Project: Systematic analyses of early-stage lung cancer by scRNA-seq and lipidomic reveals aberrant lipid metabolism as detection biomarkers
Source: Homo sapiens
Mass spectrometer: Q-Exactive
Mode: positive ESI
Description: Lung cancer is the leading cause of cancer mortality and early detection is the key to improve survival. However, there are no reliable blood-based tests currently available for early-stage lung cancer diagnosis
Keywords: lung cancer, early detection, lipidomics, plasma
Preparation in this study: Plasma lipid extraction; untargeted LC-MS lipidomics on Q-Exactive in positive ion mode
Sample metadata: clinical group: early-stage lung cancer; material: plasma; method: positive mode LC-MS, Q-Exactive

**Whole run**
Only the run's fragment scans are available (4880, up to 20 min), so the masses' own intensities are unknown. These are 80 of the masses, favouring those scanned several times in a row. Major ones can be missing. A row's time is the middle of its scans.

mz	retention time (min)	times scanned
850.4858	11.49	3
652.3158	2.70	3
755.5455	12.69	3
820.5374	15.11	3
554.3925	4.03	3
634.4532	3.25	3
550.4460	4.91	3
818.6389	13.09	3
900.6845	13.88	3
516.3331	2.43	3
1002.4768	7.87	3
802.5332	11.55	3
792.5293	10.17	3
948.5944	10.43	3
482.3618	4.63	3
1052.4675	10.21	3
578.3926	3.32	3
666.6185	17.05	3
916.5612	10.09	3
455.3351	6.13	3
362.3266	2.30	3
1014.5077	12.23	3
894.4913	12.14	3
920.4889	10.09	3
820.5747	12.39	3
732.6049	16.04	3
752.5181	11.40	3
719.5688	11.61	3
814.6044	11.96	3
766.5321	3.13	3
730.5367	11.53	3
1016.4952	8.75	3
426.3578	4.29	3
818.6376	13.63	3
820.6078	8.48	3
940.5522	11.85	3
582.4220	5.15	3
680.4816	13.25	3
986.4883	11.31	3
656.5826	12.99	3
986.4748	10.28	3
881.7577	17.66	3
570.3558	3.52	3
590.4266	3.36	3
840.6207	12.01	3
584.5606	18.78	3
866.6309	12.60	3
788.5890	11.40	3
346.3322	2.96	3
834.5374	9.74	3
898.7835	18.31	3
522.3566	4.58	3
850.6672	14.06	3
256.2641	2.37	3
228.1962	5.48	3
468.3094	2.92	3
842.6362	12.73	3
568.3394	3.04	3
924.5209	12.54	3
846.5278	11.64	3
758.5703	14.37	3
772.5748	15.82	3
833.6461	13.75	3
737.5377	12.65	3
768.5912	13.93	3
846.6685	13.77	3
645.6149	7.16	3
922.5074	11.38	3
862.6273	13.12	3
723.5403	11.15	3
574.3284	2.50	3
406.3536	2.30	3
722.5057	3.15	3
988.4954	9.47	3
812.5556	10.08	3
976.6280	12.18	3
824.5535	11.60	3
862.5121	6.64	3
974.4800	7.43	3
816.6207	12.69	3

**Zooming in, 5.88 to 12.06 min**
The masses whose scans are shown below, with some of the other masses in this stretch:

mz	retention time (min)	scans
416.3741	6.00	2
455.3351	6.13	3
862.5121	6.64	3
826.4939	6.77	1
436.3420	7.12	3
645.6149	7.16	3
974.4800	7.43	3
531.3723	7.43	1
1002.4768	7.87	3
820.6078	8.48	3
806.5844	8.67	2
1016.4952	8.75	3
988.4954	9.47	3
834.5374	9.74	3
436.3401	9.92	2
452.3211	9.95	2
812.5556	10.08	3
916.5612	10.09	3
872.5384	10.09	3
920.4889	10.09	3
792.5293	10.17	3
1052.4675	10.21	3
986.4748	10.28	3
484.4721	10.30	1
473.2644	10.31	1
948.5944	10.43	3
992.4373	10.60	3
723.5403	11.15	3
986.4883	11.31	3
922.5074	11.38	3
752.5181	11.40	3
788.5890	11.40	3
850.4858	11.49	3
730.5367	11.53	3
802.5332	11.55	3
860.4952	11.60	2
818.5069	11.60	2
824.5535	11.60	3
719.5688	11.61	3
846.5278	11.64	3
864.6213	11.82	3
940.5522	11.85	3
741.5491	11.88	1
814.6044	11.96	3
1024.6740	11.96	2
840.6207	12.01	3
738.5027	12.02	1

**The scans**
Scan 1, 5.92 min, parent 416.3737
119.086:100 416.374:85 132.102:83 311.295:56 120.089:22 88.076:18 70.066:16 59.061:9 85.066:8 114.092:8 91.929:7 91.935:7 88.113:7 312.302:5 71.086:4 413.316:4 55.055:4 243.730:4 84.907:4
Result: Tentatively CCCCCCCCCCCCCCCCCC(=O)OCCN(CCO)CCO or a related isomer (C24H49NO4, [M+H]+). Class: Fatty Acyls.
Fragment ions: 70.066 = C4H8N+; 71.086 = C5H11+; 85.066 = C5H9O+; 88.076 = C4H10NO+; 88.113 = C5H14N+; 114.092 = C6H12NO+; 119.086 = C9H11+; 132.102 = C6H14NO2+; 311.295 = C20H39O2+; 416.374 = precursor

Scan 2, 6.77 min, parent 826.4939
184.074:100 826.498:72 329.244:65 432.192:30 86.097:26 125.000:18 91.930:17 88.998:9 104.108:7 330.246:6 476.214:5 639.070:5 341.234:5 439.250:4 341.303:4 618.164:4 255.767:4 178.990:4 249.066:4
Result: Low-mass fragments fit 104.108 C5H14NO+, 86.097 C5H12N+.

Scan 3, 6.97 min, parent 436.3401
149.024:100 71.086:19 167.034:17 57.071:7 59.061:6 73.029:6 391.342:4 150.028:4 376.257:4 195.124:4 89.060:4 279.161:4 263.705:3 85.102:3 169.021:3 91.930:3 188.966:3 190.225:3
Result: C26H46NO4+; most likely C26H42O4 as [M+NH4]+. No structure assigned. Class: Benzene and substituted derivatives.
Structure candidates for C26H42O4 [M+NH4]+, most likely first: 0.11 Dinonyl phthalate, CCCCCCCCCOC(=O)c1ccccc1C(=O)OCCCCCCCCC; 0.05 Octyl decyl phthalate, CCCCCCCCCCOC(=O)c1ccccc1C(=O)OCCCCCCCC; 0.04 1-O-heptyl 2-O-undecyl benzene-1,2-dicarboxylate, CCCCCCCCCCCOC(=O)c1ccccc1C(=O)OCCCCCCC; 0.03 bis(2-ethylheptyl) benzene-1,2-dicarboxylate, CCCCCC(CC)COC(=O)c1ccccc1C(=O)OCC(CC)CCCCC; 0.77 other
Fragment ions: 57.071 = C4H9+; 71.086 = C5H11+; 73.029 = C3H5O2+; 149.024 = C8H5O3+; 167.034 = C8H7O4+

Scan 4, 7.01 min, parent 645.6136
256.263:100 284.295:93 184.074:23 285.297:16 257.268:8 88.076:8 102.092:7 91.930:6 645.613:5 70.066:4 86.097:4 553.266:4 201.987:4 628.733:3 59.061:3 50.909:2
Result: Candidate ion formulas, none certain: C38H81N2O5+ 0.76. If C38H81N2O5+: fragment formulas: 284.295 C18H38NO+, 256.263 C16H34NO+, 102.092 C5H12NO+, 88.076 C4H10NO+, 86.097 C5H12N+, 70.066 C4H8N+.

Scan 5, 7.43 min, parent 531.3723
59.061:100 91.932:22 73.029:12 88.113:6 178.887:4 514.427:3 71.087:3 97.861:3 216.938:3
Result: Low-mass fragments fit 88.113 C5H14N+, 73.029 C3H5O2+, 59.061 C2H7N2+.

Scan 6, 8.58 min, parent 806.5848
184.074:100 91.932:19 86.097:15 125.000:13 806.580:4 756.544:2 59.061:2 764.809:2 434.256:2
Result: Tentatively the lipid PC 35:1;O2 (C43H84NO10P, [M+H]+).
Fragment ions: 86.097 = C5H12N+; 125.000 = C2H6O4P+

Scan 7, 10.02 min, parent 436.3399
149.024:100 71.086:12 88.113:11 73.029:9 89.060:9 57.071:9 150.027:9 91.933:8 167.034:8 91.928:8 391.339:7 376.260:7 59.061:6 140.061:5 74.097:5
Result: C26H46NO4+; most likely C26H42O4 as [M+NH4]+. No structure assigned. Class: Benzene and substituted derivatives.
Structure candidates for C26H42O4 [M+NH4]+, most likely first: 0.11 Dinonyl phthalate, CCCCCCCCCOC(=O)c1ccccc1C(=O)OCCCCCCCCC; 0.05 Octyl decyl phthalate, CCCCCCCCCCOC(=O)c1ccccc1C(=O)OCCCCCCCC; 0.04 1-O-heptyl 2-O-undecyl benzene-1,2-dicarboxylate, CCCCCCCCCCCOC(=O)c1ccccc1C(=O)OCCCCCCC; 0.03 bis(2-ethylheptyl) benzene-1,2-dicarboxylate, CCCCCC(CC)COC(=O)c1ccccc1C(=O)OCC(CC)CCCCC; 0.77 other
Fragment ions: 57.071 = C4H9+; 71.086 = C5H11+; 73.029 = C3H5O2+; 149.024 = C8H5O3+; 167.034 = C8H7O4+

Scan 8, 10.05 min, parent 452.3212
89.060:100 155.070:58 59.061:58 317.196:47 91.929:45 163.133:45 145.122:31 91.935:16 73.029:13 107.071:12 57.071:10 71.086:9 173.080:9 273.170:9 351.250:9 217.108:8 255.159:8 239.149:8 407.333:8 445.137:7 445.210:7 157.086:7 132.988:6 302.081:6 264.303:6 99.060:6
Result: [M+NH4]+ of C22H42O8; probably Bis[2-(2-butoxyethoxy)ethyl] hexandioate, CCCCOCCOCCOC(=O)CCCCC(=O)OCCOCCOCCCC or a near isomer.
Structure candidates for C22H42O8 [M+NH4]+, most likely first: 0.35 Bis[2-(2-butoxyethoxy)ethyl] hexandioate, CCCCOCCOCCOC(=O)CCCCC(=O)OCCOCCOCCCC; 0.04 bis[2-[2-(2-methylpropoxy)ethoxy]ethyl] hexanedioate, CC(C)COCCOCCOC(=O)CCCCC(=O)OCCOCCOCC(C)C; 0.04 bis[2-(2-butoxyethoxy)ethyl] 2-propylpropanedioate, CCCCOCCOCCOC(=O)C(CCC)C(=O)OCCOCCOCCCC; 0.57 other
Fragment ions: 57.071 = C4H9+; 71.086 = C5H11+; 73.029 = C3H5O2+; 89.060 = C4H9O2+; 107.071 = C4H11O3+; 145.122 = C8H17O2+; 155.070 = C8H11O3+; 157.086 = C8H13O3+; 163.133 = C8H19O3+; 217.108 = C10H17O5+; 239.149 = C10H23O6+

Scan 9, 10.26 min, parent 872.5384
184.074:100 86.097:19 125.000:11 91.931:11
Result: Ion formula probably C47H80NNaO10P+. This ion alone may not settle the call.
Fragment ions: 86.097 = C5H12N+

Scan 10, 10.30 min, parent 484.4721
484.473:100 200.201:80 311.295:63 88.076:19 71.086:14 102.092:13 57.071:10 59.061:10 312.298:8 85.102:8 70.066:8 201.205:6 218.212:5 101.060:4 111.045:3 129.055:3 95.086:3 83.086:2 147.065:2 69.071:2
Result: Ion formula probably C30H62NO3+. A better scan would help confirm this.
Fragment ions: 57.071 = C4H9+; 71.086 = C5H11+; 85.102 = C6H13+; 101.060 = C5H9O2+; 200.201 = C12H26NO+; 218.212 = C12H28NO2+; 311.295 = C20H39O2+; 484.473 = precursor

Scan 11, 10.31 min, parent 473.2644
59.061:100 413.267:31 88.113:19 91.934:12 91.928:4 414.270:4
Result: Low-mass fragments fit 88.113 C5H14N+, 59.061 C2H7N2+. Candidate ion formulas, none certain: C26H37N2O6+ 0.22.

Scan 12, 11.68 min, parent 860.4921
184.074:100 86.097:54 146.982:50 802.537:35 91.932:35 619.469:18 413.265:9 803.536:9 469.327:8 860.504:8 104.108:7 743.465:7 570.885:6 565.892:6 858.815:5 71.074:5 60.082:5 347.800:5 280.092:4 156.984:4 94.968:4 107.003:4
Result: Low-mass fragments fit 104.108 C5H14NO+, 86.097 C5H12N+.

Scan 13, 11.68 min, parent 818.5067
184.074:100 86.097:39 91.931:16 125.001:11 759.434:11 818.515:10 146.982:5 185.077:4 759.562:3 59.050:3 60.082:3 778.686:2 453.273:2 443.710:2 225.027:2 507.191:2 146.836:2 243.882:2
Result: Neutral losses: C3H9N to 759.434. Low-mass fragments fit 86.097 C5H12N+.

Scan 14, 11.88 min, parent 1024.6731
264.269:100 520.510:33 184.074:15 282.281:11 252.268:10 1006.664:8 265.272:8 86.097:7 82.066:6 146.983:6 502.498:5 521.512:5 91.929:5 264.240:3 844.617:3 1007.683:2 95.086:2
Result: C52H98NO18+; most likely C52H97NO18 as [M+H]+. No structure assigned. Class: Sphingolipids.
Fragment ions: 82.066 = C5H8N+; 86.097 = C5H12N+; 252.268 = C17H34N+; 264.269 = C18H34N+; 282.281 = C18H36NO+; 502.498 = C34H64NO+

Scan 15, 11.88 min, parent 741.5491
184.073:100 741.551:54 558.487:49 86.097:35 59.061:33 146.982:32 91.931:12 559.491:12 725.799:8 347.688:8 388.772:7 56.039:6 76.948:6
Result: Ion formula probably C39H79N2NaO7P+.
Fragment ions: 59.061 = C2H7N2+; 86.097 = C5H12N+; 741.551 = precursor

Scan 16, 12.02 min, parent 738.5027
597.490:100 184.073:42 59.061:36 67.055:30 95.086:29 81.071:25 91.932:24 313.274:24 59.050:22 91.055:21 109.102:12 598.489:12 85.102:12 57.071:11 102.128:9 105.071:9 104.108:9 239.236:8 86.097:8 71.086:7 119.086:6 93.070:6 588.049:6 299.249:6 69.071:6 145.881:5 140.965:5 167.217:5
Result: Ion formula probably C41H73NO8P+. Class: Glycerophospholipids.
Fragment ions: 57.071 = C4H9+; 59.050 = C3H7O+; 67.055 = C5H7+; 69.071 = C5H9+; 71.086 = C5H11+; 81.071 = C6H9+; 85.102 = C6H13+; 86.097 = C5H12N+; 91.055 = C7H7+; 93.070 = C7H9+; 95.086 = C7H11+; 102.128 = C6H16N+; 104.108 = C5H14NO+; 105.071 = C8H9+; 109.102 = C8H13+; 119.086 = C9H11+; 313.274 = C19H37O3+

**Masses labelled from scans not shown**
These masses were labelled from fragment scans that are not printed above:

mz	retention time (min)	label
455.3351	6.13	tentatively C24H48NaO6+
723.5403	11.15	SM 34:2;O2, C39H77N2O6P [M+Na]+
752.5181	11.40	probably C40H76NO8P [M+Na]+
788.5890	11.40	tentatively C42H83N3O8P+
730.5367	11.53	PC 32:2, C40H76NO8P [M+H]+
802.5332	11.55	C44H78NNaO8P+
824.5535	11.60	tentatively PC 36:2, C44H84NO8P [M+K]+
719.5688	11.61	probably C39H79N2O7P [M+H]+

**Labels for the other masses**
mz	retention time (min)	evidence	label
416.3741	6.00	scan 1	tentatively CCCCCCCCCCCCCCCCCC(=O)OCCN(CCO)CCO or an isomer, C24H49NO4 [M+H]+, usually a lab contaminant
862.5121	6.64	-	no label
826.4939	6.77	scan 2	no label
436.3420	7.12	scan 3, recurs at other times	probably C26H42O4 [M+NH4]+ (perhaps background, or a peak's tail)
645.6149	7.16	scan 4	no label
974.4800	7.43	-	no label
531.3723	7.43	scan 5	no label
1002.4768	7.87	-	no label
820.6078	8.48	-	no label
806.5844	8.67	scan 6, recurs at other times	tentatively PC 35:1;O2, C43H84NO10P [M+H]+ (perhaps background, or a peak's tail)
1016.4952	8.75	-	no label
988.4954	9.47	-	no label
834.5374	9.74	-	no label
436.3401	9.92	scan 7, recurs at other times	probably C26H42O4 [M+NH4]+ (perhaps background, or a peak's tail)
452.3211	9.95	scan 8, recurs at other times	likely Bis[2-(2-butoxyethoxy)ethyl] hexandioate or an isomer, C22H42O8 [M+NH4]+, usually a lab contaminant (perhaps background, or a peak's tail)
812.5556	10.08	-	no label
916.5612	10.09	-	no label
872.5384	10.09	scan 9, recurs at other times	tentatively C47H80NNaO10P+ (perhaps background, or a peak's tail)
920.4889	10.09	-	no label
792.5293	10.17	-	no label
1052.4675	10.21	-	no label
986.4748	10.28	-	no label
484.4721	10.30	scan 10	tentatively C30H62NO3+
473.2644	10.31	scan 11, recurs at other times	no label (perhaps background, or a peak's tail)
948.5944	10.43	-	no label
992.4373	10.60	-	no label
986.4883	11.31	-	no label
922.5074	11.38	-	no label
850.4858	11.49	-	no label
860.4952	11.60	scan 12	no label
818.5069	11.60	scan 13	no label
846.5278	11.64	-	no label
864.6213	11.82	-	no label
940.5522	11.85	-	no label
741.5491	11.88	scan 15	tentatively C39H79N2NaO7P+
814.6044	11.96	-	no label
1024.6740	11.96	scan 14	probably C52H97NO18 [M+H]+
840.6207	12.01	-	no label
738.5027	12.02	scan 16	tentatively C41H73NO8P+